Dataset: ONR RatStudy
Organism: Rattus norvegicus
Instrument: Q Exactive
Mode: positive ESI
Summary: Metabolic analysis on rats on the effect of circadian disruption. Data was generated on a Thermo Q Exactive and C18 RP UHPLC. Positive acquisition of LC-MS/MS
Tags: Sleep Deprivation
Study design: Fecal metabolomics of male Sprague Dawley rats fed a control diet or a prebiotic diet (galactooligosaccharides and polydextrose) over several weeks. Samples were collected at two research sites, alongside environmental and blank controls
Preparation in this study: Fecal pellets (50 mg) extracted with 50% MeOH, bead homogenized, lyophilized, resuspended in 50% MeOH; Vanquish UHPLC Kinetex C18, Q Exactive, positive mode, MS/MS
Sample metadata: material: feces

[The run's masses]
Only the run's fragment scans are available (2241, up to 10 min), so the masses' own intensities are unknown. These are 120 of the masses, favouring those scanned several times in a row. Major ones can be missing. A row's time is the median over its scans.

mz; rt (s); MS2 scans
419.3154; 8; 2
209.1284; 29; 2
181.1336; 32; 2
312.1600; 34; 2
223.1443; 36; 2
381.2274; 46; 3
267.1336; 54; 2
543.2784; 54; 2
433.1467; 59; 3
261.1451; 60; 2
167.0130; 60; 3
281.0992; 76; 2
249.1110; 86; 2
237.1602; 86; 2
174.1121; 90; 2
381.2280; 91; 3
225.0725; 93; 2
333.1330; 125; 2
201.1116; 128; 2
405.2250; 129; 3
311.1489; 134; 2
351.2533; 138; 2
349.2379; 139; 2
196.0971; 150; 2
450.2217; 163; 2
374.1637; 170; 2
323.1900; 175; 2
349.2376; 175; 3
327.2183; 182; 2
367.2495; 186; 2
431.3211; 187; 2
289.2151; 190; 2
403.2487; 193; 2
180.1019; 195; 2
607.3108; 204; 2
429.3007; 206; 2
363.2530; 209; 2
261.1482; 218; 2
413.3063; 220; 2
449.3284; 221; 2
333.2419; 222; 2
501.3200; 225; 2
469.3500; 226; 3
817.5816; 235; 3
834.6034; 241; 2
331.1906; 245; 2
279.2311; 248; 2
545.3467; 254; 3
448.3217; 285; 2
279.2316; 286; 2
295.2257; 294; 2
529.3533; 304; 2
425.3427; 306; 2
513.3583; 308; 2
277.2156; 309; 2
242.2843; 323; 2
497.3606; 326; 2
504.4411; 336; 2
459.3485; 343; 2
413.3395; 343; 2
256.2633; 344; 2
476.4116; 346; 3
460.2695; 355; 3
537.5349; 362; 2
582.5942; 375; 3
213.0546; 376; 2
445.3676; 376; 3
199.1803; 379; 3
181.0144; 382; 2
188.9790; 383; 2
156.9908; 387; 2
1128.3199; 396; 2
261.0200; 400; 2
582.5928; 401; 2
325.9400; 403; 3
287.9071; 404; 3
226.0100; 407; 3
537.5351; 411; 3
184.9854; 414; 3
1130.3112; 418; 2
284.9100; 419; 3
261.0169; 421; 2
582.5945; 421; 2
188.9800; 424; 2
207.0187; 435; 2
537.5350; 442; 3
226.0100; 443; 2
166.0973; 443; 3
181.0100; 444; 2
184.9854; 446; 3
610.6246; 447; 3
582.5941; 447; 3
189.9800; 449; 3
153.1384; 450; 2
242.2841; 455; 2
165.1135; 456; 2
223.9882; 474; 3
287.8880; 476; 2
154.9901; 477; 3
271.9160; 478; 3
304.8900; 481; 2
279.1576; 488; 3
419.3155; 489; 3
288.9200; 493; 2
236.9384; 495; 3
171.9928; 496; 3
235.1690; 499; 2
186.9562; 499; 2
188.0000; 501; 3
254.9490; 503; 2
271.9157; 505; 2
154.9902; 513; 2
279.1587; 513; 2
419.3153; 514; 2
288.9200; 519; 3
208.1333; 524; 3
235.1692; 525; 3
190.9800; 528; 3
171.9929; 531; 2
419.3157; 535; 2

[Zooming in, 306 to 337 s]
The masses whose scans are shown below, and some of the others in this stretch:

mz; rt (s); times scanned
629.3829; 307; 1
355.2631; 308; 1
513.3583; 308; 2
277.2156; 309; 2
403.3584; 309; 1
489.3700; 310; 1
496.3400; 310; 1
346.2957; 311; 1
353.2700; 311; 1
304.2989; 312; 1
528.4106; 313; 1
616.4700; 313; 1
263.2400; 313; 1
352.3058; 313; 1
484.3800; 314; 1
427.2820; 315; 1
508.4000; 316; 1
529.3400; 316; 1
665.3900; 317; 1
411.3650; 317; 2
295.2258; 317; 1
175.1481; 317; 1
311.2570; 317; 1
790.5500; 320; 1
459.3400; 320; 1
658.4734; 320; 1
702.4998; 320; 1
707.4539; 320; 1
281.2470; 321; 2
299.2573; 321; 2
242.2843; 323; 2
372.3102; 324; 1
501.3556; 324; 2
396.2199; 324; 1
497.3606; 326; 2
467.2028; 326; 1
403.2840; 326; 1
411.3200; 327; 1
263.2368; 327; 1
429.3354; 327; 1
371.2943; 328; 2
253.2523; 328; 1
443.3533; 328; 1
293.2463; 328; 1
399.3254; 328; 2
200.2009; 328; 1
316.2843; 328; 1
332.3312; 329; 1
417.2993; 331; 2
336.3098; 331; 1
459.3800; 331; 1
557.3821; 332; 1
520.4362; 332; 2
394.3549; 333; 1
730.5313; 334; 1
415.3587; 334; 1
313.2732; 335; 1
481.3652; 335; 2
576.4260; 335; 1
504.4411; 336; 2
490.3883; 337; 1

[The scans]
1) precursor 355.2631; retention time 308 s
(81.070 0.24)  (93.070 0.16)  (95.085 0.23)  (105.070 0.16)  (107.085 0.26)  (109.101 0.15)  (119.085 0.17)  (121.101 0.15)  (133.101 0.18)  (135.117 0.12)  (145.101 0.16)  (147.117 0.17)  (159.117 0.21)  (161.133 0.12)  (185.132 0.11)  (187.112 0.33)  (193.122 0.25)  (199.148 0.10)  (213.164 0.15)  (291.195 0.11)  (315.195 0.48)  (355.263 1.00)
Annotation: The ion is C24H35O2+. Estimated probability 0.97. Class: Steroids and steroid derivatives. Possibly formed in the source.
Peak formulas, by exact mass: 81.070 C6H9+; 93.070 C7H9+; 95.085 C7H11+; 105.070 C8H9+; 107.085 C8H11+; 109.101 C8H13+; 119.085 C9H11+; 133.101 C10H13+; 135.117 C10H15+; 145.101 C11H13+; 147.117 C11H15+; 159.117 C12H15+; 161.133 C12H17+; 185.132 C14H17+; 187.112 C13H15O+; 193.122 C12H17O2+; 199.148 C15H19+; 213.164 C16H21+; 355.263 C24H35O2+ precursor

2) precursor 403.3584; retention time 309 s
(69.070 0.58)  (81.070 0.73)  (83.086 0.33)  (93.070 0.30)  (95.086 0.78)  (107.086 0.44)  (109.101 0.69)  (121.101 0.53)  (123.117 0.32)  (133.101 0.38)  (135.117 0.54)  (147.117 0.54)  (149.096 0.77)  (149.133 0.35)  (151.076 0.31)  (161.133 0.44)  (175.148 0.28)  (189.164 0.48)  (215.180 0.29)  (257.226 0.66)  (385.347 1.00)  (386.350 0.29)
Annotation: Tentative composition C27H47O2+. Estimated probability 0.87. Class: Steroids and steroid derivatives. This scan alone may not settle the call.
Peak formulas, by exact mass: 69.070 C5H9+; 81.070 C6H9+; 83.086 C6H11+; 93.070 C7H9+; 95.086 C7H11+; 107.086 C8H11+; 109.101 C8H13+; 123.117 C9H15+; 133.101 C10H13+; 135.117 C10H15+; 147.117 C11H15+; 149.096 C10H13O+; 149.133 C11H17+; 151.076 C9H11O2+; 161.133 C12H17+; 175.148 C13H19+; 189.164 C14H21+; 215.180 C16H23+; 257.226 C19H29+; 385.347 C27H45O+ (loss of H2O)

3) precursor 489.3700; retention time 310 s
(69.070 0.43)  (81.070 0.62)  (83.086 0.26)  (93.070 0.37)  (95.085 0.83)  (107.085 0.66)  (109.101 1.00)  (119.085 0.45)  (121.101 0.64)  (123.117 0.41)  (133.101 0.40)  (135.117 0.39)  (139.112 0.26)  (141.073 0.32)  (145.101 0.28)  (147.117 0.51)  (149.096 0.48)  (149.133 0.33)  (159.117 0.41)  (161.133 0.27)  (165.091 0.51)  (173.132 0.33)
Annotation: By mass alone: 173.132 C13H17+, 161.133 C12H17+, 159.117 C12H15+, 149.133 C11H17+, 147.117 C11H15+, 145.101 C11H13+, 135.117 C10H15+, 133.101 C10H13+, 123.117 C9H15+, 119.085 C9H11+, 109.101 C8H13+, 107.085 C8H11+, 95.085 C7H11+, 93.070 C7H9+, 83.086 C6H11+, 81.070 C6H9+, 69.070 C5H9+. Tentative formulas, best first: C34H49O2+ 0.29; C29H49N2O4+ 0.09. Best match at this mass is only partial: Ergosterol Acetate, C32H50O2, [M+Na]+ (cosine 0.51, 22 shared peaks).

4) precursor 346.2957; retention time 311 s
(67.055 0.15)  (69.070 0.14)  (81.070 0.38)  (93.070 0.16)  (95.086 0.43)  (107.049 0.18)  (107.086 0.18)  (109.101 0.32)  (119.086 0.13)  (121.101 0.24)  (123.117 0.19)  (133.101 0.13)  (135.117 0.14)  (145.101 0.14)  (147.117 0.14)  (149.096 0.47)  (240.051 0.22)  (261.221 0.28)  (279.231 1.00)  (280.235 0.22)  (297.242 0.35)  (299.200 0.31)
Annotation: Ion C19H40NO4+, likely [M+NH4]+ of C19H36O4; structure open. Estimated probability 0.89.
Peak formulas, by exact mass: 67.055 C5H7+; 69.070 C5H9+; 81.070 C6H9+; 93.070 C7H9+; 95.086 C7H11+; 107.049 C7H7O+; 107.086 C8H11+; 109.101 C8H13+; 119.086 C9H11+; 123.117 C9H15+; 133.101 C10H13+; 135.117 C10H15+; 145.101 C11H13+; 147.117 C11H15+; 149.096 C10H13O+; 261.221 C18H29O+; 279.231 C18H31O2+; 297.242 C18H33O3+

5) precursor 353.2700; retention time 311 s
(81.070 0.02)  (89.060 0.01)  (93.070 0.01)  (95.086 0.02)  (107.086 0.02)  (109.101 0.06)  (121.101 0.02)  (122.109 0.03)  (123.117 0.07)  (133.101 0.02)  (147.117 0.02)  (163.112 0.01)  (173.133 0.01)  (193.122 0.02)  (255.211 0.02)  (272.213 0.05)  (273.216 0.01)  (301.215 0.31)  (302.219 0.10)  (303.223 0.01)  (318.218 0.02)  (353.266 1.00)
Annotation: Tentative composition C21H37O4+. This scan alone may not settle the call. Estimated probability 0.84.
Peak formulas, by exact mass: 81.070 C6H9+; 93.070 C7H9+; 95.086 C7H11+; 107.086 C8H11+; 109.101 C8H13+; 123.117 C9H15+; 133.101 C10H13+; 147.117 C11H15+; 163.112 C11H15O+; 173.133 C13H17+; 193.122 C12H17O2+; 255.211 C19H27+; 272.213 C19H28O+•; 301.215 C20H29O2+; 353.266 C21H37O4+ precursor

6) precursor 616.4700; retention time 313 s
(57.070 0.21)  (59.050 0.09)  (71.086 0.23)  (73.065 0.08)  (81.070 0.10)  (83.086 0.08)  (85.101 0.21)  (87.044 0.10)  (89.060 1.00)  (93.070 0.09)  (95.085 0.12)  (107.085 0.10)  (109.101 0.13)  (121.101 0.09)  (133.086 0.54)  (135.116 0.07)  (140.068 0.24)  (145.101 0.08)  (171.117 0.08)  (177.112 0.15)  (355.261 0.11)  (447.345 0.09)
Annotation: By mass alone: 171.117 C13H15+, 145.101 C11H13+, 135.116 C10H15+, 109.101 C8H13+, 107.085 C8H11+, 95.085 C7H11+, 93.070 C7H9+, 89.060 C4H9O2+, 87.044 C4H7O2+, 85.101 C6H13+, 83.086 C6H11+, 81.070 C6H9+, 73.065 C4H9O+, 71.086 C5H11+, 59.050 C3H7O+, 57.070 C4H9+.

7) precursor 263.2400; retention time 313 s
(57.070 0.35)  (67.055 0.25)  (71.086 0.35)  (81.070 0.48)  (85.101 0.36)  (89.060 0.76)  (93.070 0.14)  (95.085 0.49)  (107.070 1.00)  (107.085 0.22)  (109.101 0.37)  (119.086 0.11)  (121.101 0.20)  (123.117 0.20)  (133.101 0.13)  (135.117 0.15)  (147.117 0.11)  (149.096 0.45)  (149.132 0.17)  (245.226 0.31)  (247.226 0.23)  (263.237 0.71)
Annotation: By mass alone: 57.070 C4H9+.

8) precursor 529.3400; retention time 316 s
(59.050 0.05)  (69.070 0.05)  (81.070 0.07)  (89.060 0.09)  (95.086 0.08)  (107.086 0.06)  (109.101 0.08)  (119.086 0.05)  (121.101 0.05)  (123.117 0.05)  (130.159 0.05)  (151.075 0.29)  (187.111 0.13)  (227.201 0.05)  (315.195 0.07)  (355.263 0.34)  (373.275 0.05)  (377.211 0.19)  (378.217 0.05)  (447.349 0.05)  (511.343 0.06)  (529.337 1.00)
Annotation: By mass alone: 130.159 C8H20N+, 123.117 C9H15+, 119.086 C9H11+, 109.101 C8H13+, 107.086 C8H11+, 95.086 C7H11+, 89.060 C4H9O2+, 81.070 C6H9+, 69.070 C5H9+, 59.050 C3H7O+.

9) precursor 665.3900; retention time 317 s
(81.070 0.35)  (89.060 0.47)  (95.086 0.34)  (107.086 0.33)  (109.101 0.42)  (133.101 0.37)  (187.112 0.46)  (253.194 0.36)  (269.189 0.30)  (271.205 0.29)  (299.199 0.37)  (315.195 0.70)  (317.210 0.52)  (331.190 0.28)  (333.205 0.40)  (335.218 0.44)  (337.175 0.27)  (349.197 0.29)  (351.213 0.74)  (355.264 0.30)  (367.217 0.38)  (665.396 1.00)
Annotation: By mass alone: 133.101 C10H13+, 109.101 C8H13+, 107.086 C8H11+, 95.086 C7H11+, 89.060 C4H9O2+, 81.070 C6H9+.

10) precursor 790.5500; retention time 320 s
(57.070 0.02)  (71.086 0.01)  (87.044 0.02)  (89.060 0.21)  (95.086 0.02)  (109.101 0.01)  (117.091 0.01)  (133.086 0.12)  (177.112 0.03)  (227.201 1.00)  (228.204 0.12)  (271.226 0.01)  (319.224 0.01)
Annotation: [M+NH4]+ of C38H76O15; probably CCCCCCCCCCCC(=O)OCCOCCOCCOCCOCCOCCOCCOCCOCCOCCOCCOCCOCCO or a near isomer. Estimated probability 0.73. Class: Fatty Acyls.
Peak formulas, by exact mass: 89.060 C4H9O2+; 133.086 C6H13O3+; 227.201 C14H27O2+

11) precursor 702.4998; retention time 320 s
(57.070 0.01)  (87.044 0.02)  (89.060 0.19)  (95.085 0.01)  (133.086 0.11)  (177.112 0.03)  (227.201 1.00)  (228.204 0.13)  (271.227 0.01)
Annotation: [M+NH4]+ of C34H68O13; probably CCCCCCCCCCCC(=O)OCCOCCOCCOCCOCCOCCOCCOCCOCCOCCOCCO or a near isomer. Estimated probability 0.76. Class: Fatty Acyls.
Peak formulas, by exact mass: 89.060 C4H9O2+; 133.086 C6H13O3+; 227.201 C14H27O2+

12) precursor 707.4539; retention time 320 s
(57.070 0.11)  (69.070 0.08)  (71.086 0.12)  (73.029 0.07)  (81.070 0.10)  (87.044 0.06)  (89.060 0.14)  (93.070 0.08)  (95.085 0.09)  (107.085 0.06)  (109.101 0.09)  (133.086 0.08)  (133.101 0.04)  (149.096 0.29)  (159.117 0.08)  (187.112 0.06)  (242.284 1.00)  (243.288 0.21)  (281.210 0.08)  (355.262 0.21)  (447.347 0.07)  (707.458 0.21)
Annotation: Appears at about the same time as scan 11, and the two masses fit one molecule, C34H68O13, as [M+NH4]+ there and [M+Na]+ here. Without that clue: By mass alone: 159.117 C12H15+, 109.101 C8H13+, 107.085 C8H11+, 95.085 C7H11+, 93.070 C7H9+, 89.060 C4H9O2+, 87.044 C4H7O2+, 81.070 C6H9+, 73.029 C3H5O2+, 71.086 C5H11+, 69.070 C5H9+, 57.070 C4H9+.

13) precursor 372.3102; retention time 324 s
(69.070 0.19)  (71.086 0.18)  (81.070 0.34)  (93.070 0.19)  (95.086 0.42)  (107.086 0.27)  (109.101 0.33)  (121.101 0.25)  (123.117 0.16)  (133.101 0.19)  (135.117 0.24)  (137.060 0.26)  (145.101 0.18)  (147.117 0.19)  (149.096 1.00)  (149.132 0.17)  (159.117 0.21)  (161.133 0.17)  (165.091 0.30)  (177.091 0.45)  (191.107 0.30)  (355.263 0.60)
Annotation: Ion C21H42NO4+, likely [M+NH4]+ of C21H38O4; structure open. Estimated probability 0.71.
Peak formulas, by exact mass: 69.070 C5H9+; 71.086 C5H11+; 81.070 C6H9+; 93.070 C7H9+; 95.086 C7H11+; 107.086 C8H11+; 109.101 C8H13+; 123.117 C9H15+; 133.101 C10H13+; 135.117 C10H15+; 137.060 C8H9O2+; 145.101 C11H13+; 147.117 C11H15+; 149.096 C10H13O+; 149.132 C11H17+; 159.117 C12H15+; 161.133 C12H17+; 165.091 C10H13O2+; 177.091 C11H13O2+; 191.107 C12H15O2+
Ranked candidates for C21H38O4 [M+NH4]+: Rioprostil, CCCCC(C)(O)CC=CC1C(O)CC(=O)C1CCCCCCCO: 11%; methyl (Z)-11-acetyloxyoctadec-9-enoate, CCCCCCCC(C=CCCCCCCCC(=O)OC)OC(C)=O: 4%; other: 85%

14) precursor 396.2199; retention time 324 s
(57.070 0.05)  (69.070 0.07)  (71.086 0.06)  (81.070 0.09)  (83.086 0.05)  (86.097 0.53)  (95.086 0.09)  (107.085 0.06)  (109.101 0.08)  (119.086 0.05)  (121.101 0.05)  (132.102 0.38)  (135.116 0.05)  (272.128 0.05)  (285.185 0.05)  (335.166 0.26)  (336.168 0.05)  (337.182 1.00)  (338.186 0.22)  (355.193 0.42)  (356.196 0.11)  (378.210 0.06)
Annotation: Tentative composition C21H34NO4S+. This scan alone may not settle the call. Estimated probability 0.75.
Peak formulas, by exact mass: 57.070 C4H9+; 69.070 C5H9+; 71.086 C5H11+; 81.070 C6H9+; 83.086 C6H11+; 86.097 C5H12N+; 95.086 C7H11+; 107.085 C8H11+; 109.101 C8H13+; 119.086 C9H11+; 132.102 C6H14NO2+; 135.116 C10H15+; 285.185 C19H25O2+; 335.166 C19H27O3S+ (loss of C2H7NO); 337.182 C19H29O3S+ (loss of C2H5NO); 355.193 C19H31O4S+ (loss of C2H3N); 378.210 C21H32NO3S+ (loss of H2O)

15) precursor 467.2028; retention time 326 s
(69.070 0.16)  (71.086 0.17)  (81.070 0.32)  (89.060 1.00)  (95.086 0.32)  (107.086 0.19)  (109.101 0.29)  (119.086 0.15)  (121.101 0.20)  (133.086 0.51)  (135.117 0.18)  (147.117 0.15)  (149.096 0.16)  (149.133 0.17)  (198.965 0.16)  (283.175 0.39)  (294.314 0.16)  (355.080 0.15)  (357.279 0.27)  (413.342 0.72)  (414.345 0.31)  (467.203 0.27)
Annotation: Tentative composition C25H32NaO7+. This ion alone may not settle the call. Estimated probability 0.75.
Peak formulas, by exact mass: 69.070 C5H9+; 71.086 C5H11+; 81.070 C6H9+; 95.086 C7H11+; 107.086 C8H11+; 109.101 C8H13+; 119.086 C9H11+; 135.117 C10H15+; 147.117 C11H15+; 149.096 C10H13O+; 149.133 C11H17+; 355.080 C17H16NaO7+; 467.203 C25H32NaO7+ precursor

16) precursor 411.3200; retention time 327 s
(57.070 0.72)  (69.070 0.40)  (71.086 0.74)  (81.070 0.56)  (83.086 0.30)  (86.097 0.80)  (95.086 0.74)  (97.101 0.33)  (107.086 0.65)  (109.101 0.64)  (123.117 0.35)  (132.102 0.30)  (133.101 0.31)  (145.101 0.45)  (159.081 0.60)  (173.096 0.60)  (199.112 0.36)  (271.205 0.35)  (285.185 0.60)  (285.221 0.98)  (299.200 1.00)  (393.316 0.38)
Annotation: By mass alone: 145.101 C11H13+, 133.101 C10H13+, 123.117 C9H15+, 109.101 C8H13+, 107.086 C8H11+, 97.101 C7H13+, 95.086 C7H11+, 86.097 C5H12N+, 83.086 C6H11+, 81.070 C6H9+, 71.086 C5H11+, 69.070 C5H9+, 57.070 C4H9+. Tentative formulas, best first: C23H43N2O4+ 0.17.

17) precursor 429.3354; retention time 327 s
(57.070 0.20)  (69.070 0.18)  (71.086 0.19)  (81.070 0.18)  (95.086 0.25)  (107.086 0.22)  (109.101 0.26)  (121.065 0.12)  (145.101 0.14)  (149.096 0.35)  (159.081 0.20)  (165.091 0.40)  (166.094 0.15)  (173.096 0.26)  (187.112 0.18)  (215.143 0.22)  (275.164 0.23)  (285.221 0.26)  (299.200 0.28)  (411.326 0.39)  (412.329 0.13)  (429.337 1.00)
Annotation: The ion is C28H45O3+. Estimated probability 1.00.
Peak formulas, by exact mass: 57.070 C4H9+; 69.070 C5H9+; 71.086 C5H11+; 81.070 C6H9+; 95.086 C7H11+; 107.086 C8H11+; 109.101 C8H13+; 121.065 C8H9O+; 145.101 C11H13+; 149.096 C10H13O+; 159.081 C11H11O+; 165.091 C10H13O2+; 173.096 C12H13O+; 187.112 C13H15O+; 215.143 C15H19O+; 275.164 C17H23O3+; 285.221 C20H29O+; 299.200 C20H27O2+; 411.326 C28H43O2+ (loss of H2O); 429.337 C28H45O3+ precursor

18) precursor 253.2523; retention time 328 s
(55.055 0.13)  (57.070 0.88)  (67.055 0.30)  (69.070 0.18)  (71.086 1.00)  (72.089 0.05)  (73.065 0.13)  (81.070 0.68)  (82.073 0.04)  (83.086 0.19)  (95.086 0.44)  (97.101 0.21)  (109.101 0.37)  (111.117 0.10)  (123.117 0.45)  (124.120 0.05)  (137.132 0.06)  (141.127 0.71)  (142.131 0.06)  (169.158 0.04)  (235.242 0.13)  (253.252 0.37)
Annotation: The ion is C17H33O+. Estimated probability 1.00. Class: Fatty Acyls.
Peak formulas, by exact mass: 55.055 C4H7+; 57.070 C4H9+; 67.055 C5H7+; 69.070 C5H9+; 71.086 C5H11+; 73.065 C4H9O+; 81.070 C6H9+; 83.086 C6H11+; 95.086 C7H11+; 97.101 C7H13+; 109.101 C8H13+; 111.117 C8H15+; 123.117 C9H15+; 137.132 C10H17+; 141.127 C9H17O+; 169.158 C11H21O+ (loss of C6H12); 235.242 C17H31+ (loss of H2O); 253.252 C17H33O+ precursor

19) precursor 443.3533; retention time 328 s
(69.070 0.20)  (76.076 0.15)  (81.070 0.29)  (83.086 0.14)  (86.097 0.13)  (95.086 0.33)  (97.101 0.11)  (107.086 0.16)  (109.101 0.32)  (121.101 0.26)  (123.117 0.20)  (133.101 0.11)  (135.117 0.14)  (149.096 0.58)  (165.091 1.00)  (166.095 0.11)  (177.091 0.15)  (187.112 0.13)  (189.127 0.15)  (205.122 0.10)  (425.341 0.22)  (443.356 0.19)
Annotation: Losses from the precursor: H2O to 425.341. By mass alone: 135.117 C10H15+, 133.101 C10H13+, 123.117 C9H15+, 109.101 C8H13+, 107.086 C8H11+, 97.101 C7H13+, 95.086 C7H11+, 86.097 C5H12N+, 83.086 C6H11+, 81.070 C6H9+, 76.076 C3H10NO+, 69.070 C5H9+.

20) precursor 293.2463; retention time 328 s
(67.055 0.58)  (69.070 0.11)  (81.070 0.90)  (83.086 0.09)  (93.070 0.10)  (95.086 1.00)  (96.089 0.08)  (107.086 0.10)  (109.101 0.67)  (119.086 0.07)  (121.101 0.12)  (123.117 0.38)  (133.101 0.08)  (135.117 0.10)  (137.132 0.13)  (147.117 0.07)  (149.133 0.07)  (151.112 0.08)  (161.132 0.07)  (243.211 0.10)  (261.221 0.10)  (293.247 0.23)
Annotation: A weak lead: FA 18:3 methyl ester, C19H32O2, [M+H]+. Estimated probability 0.84.
Peak formulas, by exact mass: 67.055 C5H7+; 69.070 C5H9+; 81.070 C6H9+; 83.086 C6H11+; 93.070 C7H9+; 95.086 C7H11+; 107.086 C8H11+; 109.101 C8H13+; 119.086 C9H11+; 123.117 C9H15+; 133.101 C10H13+; 135.117 C10H15+; 137.132 C10H17+; 147.117 C11H15+; 149.133 C11H17+; 151.112 C10H15O+; 161.132 C12H17+; 243.211 C18H27+; 261.221 C18H29O+ (loss of CH4O); 293.247 C19H33O2+ precursor

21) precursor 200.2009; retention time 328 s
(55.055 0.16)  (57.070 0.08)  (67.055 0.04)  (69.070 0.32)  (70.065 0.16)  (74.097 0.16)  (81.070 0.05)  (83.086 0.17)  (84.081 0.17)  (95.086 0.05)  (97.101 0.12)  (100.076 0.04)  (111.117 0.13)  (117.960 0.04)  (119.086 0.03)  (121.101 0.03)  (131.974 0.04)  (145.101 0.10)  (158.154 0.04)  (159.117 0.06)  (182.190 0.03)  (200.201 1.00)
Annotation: The ion is C12H26NO+. Estimated probability 1.00.
Peak formulas, by exact mass: 55.055 C4H7+; 57.070 C4H9+; 67.055 C5H7+; 69.070 C5H9+; 70.065 C4H8N+; 74.097 C4H12N+; 81.070 C6H9+; 83.086 C6H11+; 84.081 C5H10N+; 95.086 C7H11+; 97.101 C7H13+; 100.076 C5H10NO+; 111.117 C8H15+ (loss of C4H11NO); 158.154 C9H20NO+ (loss of C3H6); 182.190 C12H24N+ (loss of H2O); 200.201 C12H26NO+ precursor

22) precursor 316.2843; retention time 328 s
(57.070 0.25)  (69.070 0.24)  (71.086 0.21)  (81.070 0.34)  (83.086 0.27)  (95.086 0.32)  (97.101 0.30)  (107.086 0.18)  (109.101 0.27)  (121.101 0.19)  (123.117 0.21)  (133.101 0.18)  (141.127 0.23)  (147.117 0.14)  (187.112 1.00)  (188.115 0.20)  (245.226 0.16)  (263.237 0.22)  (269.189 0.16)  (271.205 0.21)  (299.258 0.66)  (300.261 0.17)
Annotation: Ion C18H38NO3+, likely [M+NH4]+ of C18H34O3; structure open. Estimated probability 0.98.
Peak formulas, by exact mass: 57.070 C4H9+; 69.070 C5H9+; 71.086 C5H11+; 81.070 C6H9+; 83.086 C6H11+; 95.086 C7H11+; 97.101 C7H13+; 107.086 C8H11+; 109.101 C8H13+; 123.117 C9H15+; 133.101 C10H13+; 141.127 C9H17O+; 147.117 C11H15+; 245.226 C18H29+; 263.237 C18H31O+ (loss of 2 H2O + NH3); 299.258 C18H35O3+ (loss of NH3)
Ranked candidates for C18H34O3 [M+NH4]+: 10-Oxooctadecanoic acid, CCCCCCCCC(=O)CCCCCCCCC(=O)O: 8%; 13-oxo-octadecanoic acid, CCCCCC(=O)CCCCCCCCCCCC(=O)O: 5%; 9-Oxooctadecanoic acid, CCCCCCCCCC(=O)CCCCCCCC(=O)O: 4%; 8-oxo-octadecanoic acid, CCCCCCCCCCC(=O)CCCCCCC(=O)O: 4%; 6-keto stearic acid, CCCCCCCCCCCCC(=O)CCCCC(=O)O: 3%; other: 76%

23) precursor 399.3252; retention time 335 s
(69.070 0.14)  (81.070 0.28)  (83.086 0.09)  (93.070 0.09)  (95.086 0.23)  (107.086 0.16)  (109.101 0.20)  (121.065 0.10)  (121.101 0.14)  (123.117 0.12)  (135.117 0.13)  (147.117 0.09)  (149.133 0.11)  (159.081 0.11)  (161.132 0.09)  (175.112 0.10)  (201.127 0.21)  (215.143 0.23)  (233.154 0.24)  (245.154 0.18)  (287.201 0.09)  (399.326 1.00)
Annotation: Ion C27H43O2+, likely [M+H]+ of C27H42O2; structure open. Estimated probability 0.78. Class: Steroids and steroid derivatives.
Peak formulas, by exact mass: 69.070 C5H9+; 81.070 C6H9+; 83.086 C6H11+; 93.070 C7H9+; 95.086 C7H11+; 107.086 C8H11+; 109.101 C8H13+; 121.065 C8H9O+; 123.117 C9H15+; 135.117 C10H15+; 147.117 C11H15+; 149.133 C11H17+; 159.081 C11H11O+; 161.132 C12H17+; 175.112 C12H15O+; 201.127 C14H17O+; 215.143 C15H19O+; 233.154 C15H21O2+; 245.154 C16H21O2+; 287.201 C19H27O2+; 399.326 C27H43O2+ precursor

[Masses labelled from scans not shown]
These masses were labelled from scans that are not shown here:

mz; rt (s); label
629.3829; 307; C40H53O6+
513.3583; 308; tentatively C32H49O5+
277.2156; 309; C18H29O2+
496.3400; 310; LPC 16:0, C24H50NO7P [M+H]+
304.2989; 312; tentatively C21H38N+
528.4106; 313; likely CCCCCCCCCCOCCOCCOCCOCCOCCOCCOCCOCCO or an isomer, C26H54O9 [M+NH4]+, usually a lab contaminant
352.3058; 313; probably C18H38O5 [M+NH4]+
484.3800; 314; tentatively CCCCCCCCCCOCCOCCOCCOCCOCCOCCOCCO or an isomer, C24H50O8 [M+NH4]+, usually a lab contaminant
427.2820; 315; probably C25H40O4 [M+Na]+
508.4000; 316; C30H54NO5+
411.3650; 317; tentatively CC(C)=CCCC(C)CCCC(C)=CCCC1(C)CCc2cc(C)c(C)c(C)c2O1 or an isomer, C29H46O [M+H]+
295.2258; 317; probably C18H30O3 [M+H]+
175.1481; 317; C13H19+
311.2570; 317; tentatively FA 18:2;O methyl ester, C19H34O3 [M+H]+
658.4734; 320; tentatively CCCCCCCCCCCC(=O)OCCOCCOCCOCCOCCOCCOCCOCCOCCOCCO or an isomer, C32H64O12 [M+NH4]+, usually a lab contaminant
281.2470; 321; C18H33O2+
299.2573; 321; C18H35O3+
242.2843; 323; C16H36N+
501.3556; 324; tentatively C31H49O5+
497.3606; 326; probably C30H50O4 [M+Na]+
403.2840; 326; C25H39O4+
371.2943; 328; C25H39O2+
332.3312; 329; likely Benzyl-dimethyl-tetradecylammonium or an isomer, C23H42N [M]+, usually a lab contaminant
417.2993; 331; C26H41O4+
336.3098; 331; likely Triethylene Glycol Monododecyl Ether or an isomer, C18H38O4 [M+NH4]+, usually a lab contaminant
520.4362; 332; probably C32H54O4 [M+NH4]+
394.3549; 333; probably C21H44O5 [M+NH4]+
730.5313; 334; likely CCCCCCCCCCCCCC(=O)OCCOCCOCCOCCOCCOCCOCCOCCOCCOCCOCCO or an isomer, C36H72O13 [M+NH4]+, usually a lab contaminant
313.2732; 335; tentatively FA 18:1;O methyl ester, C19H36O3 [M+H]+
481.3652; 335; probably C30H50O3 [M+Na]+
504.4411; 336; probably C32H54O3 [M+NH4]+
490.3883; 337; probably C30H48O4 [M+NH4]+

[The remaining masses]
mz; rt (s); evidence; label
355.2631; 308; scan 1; C24H35O2+
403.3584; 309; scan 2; tentatively C27H47O2+
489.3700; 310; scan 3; unknown
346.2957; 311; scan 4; probably C19H36O4 [M+NH4]+
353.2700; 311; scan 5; tentatively C21H37O4+
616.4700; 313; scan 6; unknown
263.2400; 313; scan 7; unknown
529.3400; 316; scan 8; unknown
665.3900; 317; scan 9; unknown
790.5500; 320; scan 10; likely CCCCCCCCCCCC(=O)OCCOCCOCCOCCOCCOCCOCCOCCOCCOCCOCCOCCOCCO or an isomer, C38H76O15 [M+NH4]+, usually a lab contaminant
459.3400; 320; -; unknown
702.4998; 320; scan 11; likely CCCCCCCCCCCC(=O)OCCOCCOCCOCCOCCOCCOCCOCCOCCOCCOCCO or an isomer, C34H68O13 [M+NH4]+, usually a lab contaminant
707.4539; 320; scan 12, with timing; probably [M+Na]+ of the molecule that gives 702.4998 (C34H68O13), usually a lab contaminant
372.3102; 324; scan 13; probably C21H38O4 [M+NH4]+
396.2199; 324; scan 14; tentatively C21H34NO4S+
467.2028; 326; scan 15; tentatively C25H32NaO7+
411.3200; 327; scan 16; unknown
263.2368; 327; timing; probably [M+H-2H2O]+ of the molecule that gives 316.2843 (C18H34O3)
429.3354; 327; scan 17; C28H45O3+
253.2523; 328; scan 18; C17H33O+
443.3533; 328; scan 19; unknown
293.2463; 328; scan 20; tentatively FA 18:3 methyl ester, C19H32O2 [M+H]+
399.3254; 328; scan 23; probably C27H42O2 [M+H]+
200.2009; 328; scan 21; C12H26NO+
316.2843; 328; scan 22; probably C18H34O3 [M+NH4]+
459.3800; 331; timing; probably [M+H]+ of the molecule that gives 481.3652 (C30H50O3)
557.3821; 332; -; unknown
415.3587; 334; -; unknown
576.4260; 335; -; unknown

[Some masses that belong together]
- At 320 s, 2 masses probably come from one molecule, likely CCCCCCCCCCCC(=O)OCCOCCOCCOCCOCCOCCOCCOCCOCCOCCOCCO or an isomer (C34H68O13), usually a lab contaminant: 702.4998 [M+NH4]+ and 707.4539 [M+Na]+.
- At 328 s, 2 masses probably come from one molecule, C18H34O3: 316.2843 [M+NH4]+ and 263.2368 [M+H-2H2O]+.
- At 335 s, 2 masses probably come from one molecule, C30H50O3: 481.3652 [M+Na]+ and 459.3800 [M+H]+.